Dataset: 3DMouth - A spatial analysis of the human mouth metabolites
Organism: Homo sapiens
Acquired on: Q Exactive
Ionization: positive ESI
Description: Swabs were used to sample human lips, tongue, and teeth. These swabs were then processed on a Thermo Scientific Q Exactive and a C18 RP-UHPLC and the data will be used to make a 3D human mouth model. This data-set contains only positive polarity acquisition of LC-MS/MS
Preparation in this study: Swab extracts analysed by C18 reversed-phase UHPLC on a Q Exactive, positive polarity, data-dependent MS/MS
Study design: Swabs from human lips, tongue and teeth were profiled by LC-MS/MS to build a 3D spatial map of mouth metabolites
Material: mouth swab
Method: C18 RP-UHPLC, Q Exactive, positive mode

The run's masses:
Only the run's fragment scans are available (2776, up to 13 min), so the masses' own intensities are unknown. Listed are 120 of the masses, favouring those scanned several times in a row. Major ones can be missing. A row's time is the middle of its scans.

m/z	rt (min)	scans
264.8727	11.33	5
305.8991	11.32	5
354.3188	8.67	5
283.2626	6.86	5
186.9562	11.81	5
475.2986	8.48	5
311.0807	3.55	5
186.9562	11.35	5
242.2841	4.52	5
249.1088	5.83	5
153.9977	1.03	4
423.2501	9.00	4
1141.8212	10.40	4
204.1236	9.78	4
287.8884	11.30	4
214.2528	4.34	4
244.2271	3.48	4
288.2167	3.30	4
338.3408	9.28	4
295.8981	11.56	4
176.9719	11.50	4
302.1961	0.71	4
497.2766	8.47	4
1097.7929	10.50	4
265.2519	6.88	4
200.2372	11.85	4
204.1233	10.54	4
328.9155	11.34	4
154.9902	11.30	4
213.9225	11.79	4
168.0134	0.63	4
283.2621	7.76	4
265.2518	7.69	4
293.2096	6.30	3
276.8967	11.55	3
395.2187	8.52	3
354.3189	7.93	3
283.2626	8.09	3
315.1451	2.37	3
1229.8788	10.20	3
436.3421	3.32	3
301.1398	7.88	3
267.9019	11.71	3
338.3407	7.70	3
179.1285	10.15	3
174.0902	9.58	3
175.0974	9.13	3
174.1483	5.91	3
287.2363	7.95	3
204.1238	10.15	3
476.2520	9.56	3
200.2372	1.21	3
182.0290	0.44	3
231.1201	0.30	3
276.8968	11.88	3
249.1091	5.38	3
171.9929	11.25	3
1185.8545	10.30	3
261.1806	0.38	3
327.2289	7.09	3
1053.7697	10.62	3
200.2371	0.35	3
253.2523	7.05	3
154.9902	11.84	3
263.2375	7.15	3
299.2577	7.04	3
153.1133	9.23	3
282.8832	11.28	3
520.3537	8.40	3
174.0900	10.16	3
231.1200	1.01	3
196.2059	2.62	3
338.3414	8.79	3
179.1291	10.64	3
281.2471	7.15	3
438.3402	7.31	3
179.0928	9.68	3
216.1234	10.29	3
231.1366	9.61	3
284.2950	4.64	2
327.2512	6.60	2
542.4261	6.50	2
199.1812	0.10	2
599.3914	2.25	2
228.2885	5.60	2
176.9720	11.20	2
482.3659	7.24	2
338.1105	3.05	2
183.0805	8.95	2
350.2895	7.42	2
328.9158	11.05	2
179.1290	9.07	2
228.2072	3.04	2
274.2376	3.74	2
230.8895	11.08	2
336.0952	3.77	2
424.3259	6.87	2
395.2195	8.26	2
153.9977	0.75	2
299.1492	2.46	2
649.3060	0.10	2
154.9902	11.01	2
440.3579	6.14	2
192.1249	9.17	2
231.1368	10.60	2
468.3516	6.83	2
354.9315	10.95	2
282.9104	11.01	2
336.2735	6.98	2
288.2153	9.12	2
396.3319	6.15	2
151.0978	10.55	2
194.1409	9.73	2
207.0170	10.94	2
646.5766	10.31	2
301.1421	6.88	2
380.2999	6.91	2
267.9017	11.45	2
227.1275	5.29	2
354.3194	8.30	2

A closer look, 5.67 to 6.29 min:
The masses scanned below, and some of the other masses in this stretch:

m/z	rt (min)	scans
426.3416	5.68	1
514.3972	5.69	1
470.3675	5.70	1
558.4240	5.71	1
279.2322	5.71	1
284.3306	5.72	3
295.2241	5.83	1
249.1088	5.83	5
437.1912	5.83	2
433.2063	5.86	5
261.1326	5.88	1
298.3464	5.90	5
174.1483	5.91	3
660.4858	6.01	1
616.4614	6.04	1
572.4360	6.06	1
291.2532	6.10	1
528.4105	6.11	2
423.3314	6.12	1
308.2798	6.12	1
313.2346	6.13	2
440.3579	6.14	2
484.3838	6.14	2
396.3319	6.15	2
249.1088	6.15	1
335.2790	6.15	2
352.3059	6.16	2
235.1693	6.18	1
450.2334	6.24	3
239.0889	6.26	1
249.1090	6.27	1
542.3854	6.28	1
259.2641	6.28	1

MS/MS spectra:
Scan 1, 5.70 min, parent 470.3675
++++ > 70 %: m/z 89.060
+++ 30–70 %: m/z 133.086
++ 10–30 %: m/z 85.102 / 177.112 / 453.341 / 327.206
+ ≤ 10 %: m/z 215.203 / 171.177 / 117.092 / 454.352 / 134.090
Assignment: [M+NH4]+ of C23H48O8; best candidate, uncertain: CCCCCCCCCOCCOCCOCCOCCOCCOCCOCCO. Class: Organooxygen compounds.
Ranked candidates for C23H48O8 [M+NH4]+: CCCCCCCCCOCCOCCOCCOCCOCCOCCOCCO, p=62% | none of these, p=38%
Assigned peaks: 85.102 C6H13+ | 89.060 C4H9O2+ | 133.086 C6H13O3+ | 177.112 C8H17O4+ | 215.203 C13H27O2+ | 453.341 C23H49O8+

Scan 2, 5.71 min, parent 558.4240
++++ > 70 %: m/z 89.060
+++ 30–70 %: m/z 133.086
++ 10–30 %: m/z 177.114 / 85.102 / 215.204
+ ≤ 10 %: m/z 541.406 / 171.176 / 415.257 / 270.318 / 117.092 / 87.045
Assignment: [M+NH4]+ of C27H56O10; best candidate, uncertain: CCCCCCCCCOCCOCCOCCOCCOCCOCCOCCOCCOCCO. Class: Organooxygen compounds.
Ranked candidates for C27H56O10 [M+NH4]+: CCCCCCCCCOCCOCCOCCOCCOCCOCCOCCOCCOCCO, p=70% | none of these, p=30%
Assigned peaks: 85.102 C6H13+ | 87.045 C4H7O2+ | 89.060 C4H9O2+ | 117.092 C6H13O2+ | 133.086 C6H13O3+ | 171.176 C11H23O+ | 177.114 C8H17O4+ | 215.204 C13H27O2+ | 270.318 C18H40N+ | 415.257 C18H39O10+

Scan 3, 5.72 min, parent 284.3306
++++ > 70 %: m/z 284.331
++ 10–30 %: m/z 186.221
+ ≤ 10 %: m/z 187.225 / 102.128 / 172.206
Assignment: Tentative composition C19H42N+.
Assigned peaks: 102.128 C6H16N+ | 186.221 C12H28N+ | 284.331 C19H42N+ precursor

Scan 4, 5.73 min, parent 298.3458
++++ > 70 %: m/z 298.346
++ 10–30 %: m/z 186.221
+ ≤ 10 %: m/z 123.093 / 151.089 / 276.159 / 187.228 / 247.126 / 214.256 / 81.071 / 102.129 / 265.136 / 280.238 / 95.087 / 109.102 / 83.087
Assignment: The ion is C20H44N+. Class: Organonitrogen compounds. A better scan would help confirm this.
Assigned peaks: 102.129 C6H16N+ | 186.221 C12H28N+ | 298.346 C20H44N+ precursor

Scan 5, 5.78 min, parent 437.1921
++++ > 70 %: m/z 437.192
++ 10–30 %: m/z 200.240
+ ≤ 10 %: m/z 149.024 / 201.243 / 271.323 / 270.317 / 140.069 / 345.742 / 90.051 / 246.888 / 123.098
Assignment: Tentative composition C24H30NaO6+. A better scan would help confirm this.

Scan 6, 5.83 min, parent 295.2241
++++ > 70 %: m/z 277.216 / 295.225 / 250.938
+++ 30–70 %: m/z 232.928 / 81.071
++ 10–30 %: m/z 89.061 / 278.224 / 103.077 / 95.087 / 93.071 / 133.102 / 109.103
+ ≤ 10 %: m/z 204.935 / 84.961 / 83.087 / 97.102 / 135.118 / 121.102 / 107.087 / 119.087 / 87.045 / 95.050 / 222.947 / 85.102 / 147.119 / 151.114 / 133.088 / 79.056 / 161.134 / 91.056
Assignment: Tentative composition C18H31O3+. A better scan would help confirm this.
Assigned peaks: 79.056 C6H7+ | 81.071 C6H9+ | 83.087 C6H11+ | 85.102 C6H13+ | 87.045 C4H7O2+ | 91.056 C7H7+ | 93.071 C7H9+ | 95.050 C6H7O+ | 95.087 C7H11+ | 97.102 C7H13+ | 103.077 C5H11O2+ | 107.087 C8H11+ | 109.103 C8H13+ | 119.087 C9H11+ | 121.102 C9H13+ | 133.102 C10H13+ | 135.118 C10H15+ | 151.114 C10H15O+ | 161.134 C12H17+ | 277.216 C18H29O2+ | 295.225 C18H31O3+ precursor

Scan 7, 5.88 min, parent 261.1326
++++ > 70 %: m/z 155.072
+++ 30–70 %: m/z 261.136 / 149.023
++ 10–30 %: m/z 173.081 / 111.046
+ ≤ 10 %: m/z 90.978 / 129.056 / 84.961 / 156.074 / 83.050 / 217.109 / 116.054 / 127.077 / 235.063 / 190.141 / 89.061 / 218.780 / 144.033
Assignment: Probably not a sample metabolite as such: magnesium adduct ion, MgC12H19N3O2+.

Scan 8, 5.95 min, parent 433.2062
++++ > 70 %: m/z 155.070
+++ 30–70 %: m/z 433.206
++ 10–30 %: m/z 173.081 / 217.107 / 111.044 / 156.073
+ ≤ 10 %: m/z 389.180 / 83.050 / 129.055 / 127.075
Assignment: [M+H]+ of C20H32O10; best candidate, uncertain: 1,4,7,14,17,20-hexaoxacyclohexacosane-8,13,21,26-tetrone, O=C1CCCCC(=O)OCCOCCOC(=O)CCCCC(=O)OCCOCCO1. Class: Carboxylic acids and derivatives.
Ranked candidates for C20H32O10 [M+H]+: 1,4,7,14,17,20-hexaoxacyclohexacosane-8,13,21,26-tetrone, O=C1CCCCC(=O)OCCOCCOC(=O)CCCCC(=O)OCCOCCO1, p=67% | none of these, p=33%
Assigned peaks: 83.050 C5H7O+ | 111.044 C6H7O2+ | 127.075 C7H11O2+ | 129.055 C6H9O3+ | 155.070 C8H11O3+ | 173.081 C8H13O4+ | 217.107 C10H17O5+ | 389.180 C18H29O9+ | 433.206 C20H33O10+ precursor

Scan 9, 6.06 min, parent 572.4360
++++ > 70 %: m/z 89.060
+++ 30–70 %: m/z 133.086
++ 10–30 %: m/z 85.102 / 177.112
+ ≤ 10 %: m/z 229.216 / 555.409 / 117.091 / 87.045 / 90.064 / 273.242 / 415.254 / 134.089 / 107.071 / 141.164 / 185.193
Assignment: [M+NH4]+ of C28H58O10; a weak lead is CCCCCCCCCCOCCOCCOCCOCCOCCOCCOCCOCCOCCO or something close to it. Class: Organooxygen compounds.
Assigned peaks: 85.102 C6H13+ | 87.045 C4H7O2+ | 89.060 C4H9O2+ | 107.071 C4H11O3+ | 117.091 C6H13O2+ | 133.086 C6H13O3+ | 177.112 C8H17O4+ | 229.216 C14H29O2+ | 273.242 C16H33O3+ | 415.254 C18H39O10+ | 555.409 C28H59O10+

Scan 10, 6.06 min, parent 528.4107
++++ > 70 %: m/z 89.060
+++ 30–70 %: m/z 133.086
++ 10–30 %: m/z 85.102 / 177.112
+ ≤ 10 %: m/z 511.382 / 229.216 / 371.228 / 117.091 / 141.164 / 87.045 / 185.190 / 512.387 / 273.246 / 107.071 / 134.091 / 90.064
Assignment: [M+NH4]+ of C26H54O9; a weak lead is CCCCCCCCCCOCCOCCOCCOCCOCCOCCOCCOCCO or something close to it.
Assigned peaks: 85.102 C6H13+ | 87.045 C4H7O2+ | 89.060 C4H9O2+ | 117.091 C6H13O2+ | 133.086 C6H13O3+ | 141.164 C10H21+ | 177.112 C8H17O4+ | 185.190 C12H25O+ | 229.216 C14H29O2+ | 371.228 C16H35O9+ | 511.382 C26H55O9+

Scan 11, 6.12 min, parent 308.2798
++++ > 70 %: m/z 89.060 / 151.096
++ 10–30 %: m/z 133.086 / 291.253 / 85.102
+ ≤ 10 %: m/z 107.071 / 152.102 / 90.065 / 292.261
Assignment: [M+NH4]+ of C16H34O4; a weak lead is 2-[2-(2-decoxyethoxy)ethoxy]ethanol, CCCCCCCCCCOCCOCCOCCO or something close to it. Class: Organooxygen compounds.
Assigned peaks: 85.102 C6H13+ | 107.071 C4H11O3+ | 151.096 C6H15O4+ | 291.253 C16H35O4+

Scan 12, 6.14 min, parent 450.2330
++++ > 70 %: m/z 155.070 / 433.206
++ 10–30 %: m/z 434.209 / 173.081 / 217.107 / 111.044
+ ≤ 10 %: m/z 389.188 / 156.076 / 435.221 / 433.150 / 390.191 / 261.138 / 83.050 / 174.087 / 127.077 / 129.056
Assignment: [M+NH4]+ of C20H32O10, probably 1,4,7,14,17,20-hexaoxacyclohexacosane-8,13,21,26-tetrone, O=C1CCCCC(=O)OCCOCCOC(=O)CCCCC(=O)OCCOCCO1. Class: Carboxylic acids and derivatives.
Ranked candidates for C20H32O10 [M+NH4]+: 1,4,7,14,17,20-hexaoxacyclohexacosane-8,13,21,26-tetrone, O=C1CCCCC(=O)OCCOCCOC(=O)CCCCC(=O)OCCOCCO1, p=74% | none of these, p=26%
Assigned peaks: 111.044 C6H7O2+ | 155.070 C8H11O3+ | 173.081 C8H13O4+ | 217.107 C10H17O5+ | 433.206 C20H33O10+

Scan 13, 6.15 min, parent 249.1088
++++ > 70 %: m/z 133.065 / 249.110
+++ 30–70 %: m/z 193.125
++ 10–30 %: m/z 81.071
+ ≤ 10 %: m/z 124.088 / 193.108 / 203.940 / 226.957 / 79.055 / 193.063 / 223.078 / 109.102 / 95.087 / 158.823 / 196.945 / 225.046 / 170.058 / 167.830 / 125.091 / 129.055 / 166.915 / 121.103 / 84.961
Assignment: Tentative composition C12H18NaO4+. A better scan would help confirm this.
Assigned peaks: 79.055 C6H7+ | 81.071 C6H9+ | 95.087 C7H11+ | 109.102 C8H13+ | 121.103 C9H13+ | 129.055 C6H9O3+ | 133.065 C9H9O+ | 249.110 C12H18NaO4+ precursor

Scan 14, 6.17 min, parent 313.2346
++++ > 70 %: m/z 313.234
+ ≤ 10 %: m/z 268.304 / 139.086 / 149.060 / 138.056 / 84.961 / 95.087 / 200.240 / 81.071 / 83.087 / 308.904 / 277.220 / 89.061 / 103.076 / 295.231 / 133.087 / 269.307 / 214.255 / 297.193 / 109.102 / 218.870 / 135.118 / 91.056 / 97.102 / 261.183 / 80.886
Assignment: Appears at about the same time as scan 11, and the two masses fit one molecule, C16H34O4, as [M+NH4]+ there and [M+Na]+ here. Going by this scan only: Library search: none. No confident formula. Low-mass fragments fit 135.118 C10H15+, 109.102 C8H13+, 97.102 C7H13+, 95.087 C7H11+, 89.061 C4H9O2+, 83.087 C6H11+, 81.071 C6H9+. Possible markers: 89.061 (polyethylene glycol unit).

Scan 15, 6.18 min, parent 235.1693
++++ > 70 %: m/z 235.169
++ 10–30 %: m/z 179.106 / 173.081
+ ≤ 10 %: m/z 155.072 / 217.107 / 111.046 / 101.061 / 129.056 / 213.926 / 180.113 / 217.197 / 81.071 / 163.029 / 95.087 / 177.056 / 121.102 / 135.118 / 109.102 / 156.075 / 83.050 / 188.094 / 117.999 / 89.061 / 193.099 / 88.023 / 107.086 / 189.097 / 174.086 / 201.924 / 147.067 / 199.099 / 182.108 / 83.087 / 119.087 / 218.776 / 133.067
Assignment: Tentative composition C15H23O2+.

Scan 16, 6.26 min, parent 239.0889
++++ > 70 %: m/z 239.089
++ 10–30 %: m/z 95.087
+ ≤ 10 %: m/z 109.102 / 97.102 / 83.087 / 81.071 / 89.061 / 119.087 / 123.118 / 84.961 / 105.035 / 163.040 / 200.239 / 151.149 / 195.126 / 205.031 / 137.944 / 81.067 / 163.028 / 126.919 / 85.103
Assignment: [M+Na]+ of C10H16O5; best candidate, uncertain: Lactone G (AA-DEG), O=C1CCCCC(=O)OCCOCCO1. This ion alone may not settle the call.
Assigned peaks: 81.071 C6H9+ | 83.087 C6H11+ | 85.103 C6H13+ | 89.061 C4H9O2+ | 95.087 C7H11+ | 97.102 C7H13+ | 105.035 C7H5O+ | 109.102 C8H13+ | 119.087 C9H11+ | 239.089 C10H16NaO5+ precursor

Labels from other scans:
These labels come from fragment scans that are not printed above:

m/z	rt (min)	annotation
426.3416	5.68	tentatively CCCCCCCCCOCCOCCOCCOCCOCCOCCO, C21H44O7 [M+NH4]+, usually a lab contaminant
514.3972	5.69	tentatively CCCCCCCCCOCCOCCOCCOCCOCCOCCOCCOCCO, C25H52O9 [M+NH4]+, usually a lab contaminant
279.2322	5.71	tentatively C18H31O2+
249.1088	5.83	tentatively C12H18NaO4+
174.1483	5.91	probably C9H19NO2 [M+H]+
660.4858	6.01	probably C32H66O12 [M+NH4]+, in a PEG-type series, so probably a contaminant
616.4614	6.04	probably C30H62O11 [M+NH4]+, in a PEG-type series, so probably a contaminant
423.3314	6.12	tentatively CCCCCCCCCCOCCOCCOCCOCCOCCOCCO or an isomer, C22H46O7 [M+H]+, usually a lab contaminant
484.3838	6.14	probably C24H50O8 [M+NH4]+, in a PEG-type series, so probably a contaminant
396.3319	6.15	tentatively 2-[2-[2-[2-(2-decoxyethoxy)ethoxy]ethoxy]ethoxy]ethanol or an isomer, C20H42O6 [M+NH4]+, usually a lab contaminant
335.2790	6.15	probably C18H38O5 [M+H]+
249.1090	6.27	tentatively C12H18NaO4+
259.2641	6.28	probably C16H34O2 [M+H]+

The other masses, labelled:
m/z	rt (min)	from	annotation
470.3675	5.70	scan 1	tentatively CCCCCCCCCOCCOCCOCCOCCOCCOCCOCCO, C23H48O8 [M+NH4]+, usually a lab contaminant
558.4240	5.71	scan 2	tentatively CCCCCCCCCOCCOCCOCCOCCOCCOCCOCCOCCOCCO, C27H56O10 [M+NH4]+, usually a lab contaminant
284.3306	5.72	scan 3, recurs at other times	tentatively C19H42N+ (perhaps background, or a peak's tail)
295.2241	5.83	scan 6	tentatively C18H31O3+
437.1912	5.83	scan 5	tentatively C24H30NaO6+
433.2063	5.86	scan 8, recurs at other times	tentatively 1,4,7,14,17,20-hexaoxacyclohexacosane-8,13,21,26-tetrone, C20H32O10 [M+H]+, usually a lab contaminant (perhaps background, or a peak's tail)
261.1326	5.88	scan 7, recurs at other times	probably a magnesium adduct ion (perhaps background, or a peak's tail)
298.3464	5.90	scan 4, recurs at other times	probably C20H44N+ (perhaps background, or a peak's tail)
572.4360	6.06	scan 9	tentatively CCCCCCCCCCOCCOCCOCCOCCOCCOCCOCCOCCOCCO or an isomer, C28H58O10 [M+NH4]+, usually a lab contaminant
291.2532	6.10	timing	probably [M+H]+ of the molecule that gives 308.2798 (tentatively 2-[2-(2-decoxyethoxy)ethoxy]ethanol or an isomer), usually a lab contaminant
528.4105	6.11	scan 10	tentatively CCCCCCCCCCOCCOCCOCCOCCOCCOCCOCCOCCO or an isomer, C26H54O9 [M+NH4]+, usually a lab contaminant
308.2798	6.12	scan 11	tentatively 2-[2-(2-decoxyethoxy)ethoxy]ethanol or an isomer, C16H34O4 [M+NH4]+, usually a lab contaminant
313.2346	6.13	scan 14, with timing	probably [M+Na]+ of the molecule that gives 308.2798 (tentatively 2-[2-(2-decoxyethoxy)ethoxy]ethanol or an isomer), usually a lab contaminant
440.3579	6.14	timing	probably [M+NH4]+ of the molecule that gives 423.3314 (tentatively CCCCCCCCCCOCCOCCOCCOCCOCCOCCO or an isomer), usually a lab contaminant
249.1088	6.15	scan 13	tentatively C12H18NaO4+
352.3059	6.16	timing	probably [M+NH4]+ of the molecule that gives 335.2790 (C18H38O5)
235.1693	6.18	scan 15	tentatively C15H23O2+
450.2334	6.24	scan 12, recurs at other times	likely 1,4,7,14,17,20-hexaoxacyclohexacosane-8,13,21,26-tetrone, C20H32O10 [M+NH4]+, usually a lab contaminant (perhaps background, or a peak's tail)
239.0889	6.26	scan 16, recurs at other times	tentatively Lactone G (AA-DEG), C10H16O5 [M+Na]+, usually a lab contaminant (perhaps background, or a peak's tail)
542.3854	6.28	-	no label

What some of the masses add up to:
- At 6.12 min, 2 masses probably come from one molecule, tentatively CCCCCCCCCCOCCOCCOCCOCCOCCOCCO or an isomer (C22H46O7), usually a lab contaminant: 423.3314 [M+H]+ and 440.3579 [M+NH4]+.
- At 6.12 min, 3 masses probably come from one molecule, tentatively 2-[2-(2-decoxyethoxy)ethoxy]ethanol or an isomer (C16H34O4), usually a lab contaminant: 308.2798 [M+NH4]+, 291.2532 [M+H]+ and 313.2346 [M+Na]+.
- At 6.15 min, 2 masses probably come from one molecule, C18H38O5: 335.2790 [M+H]+ and 352.3059 [M+NH4]+.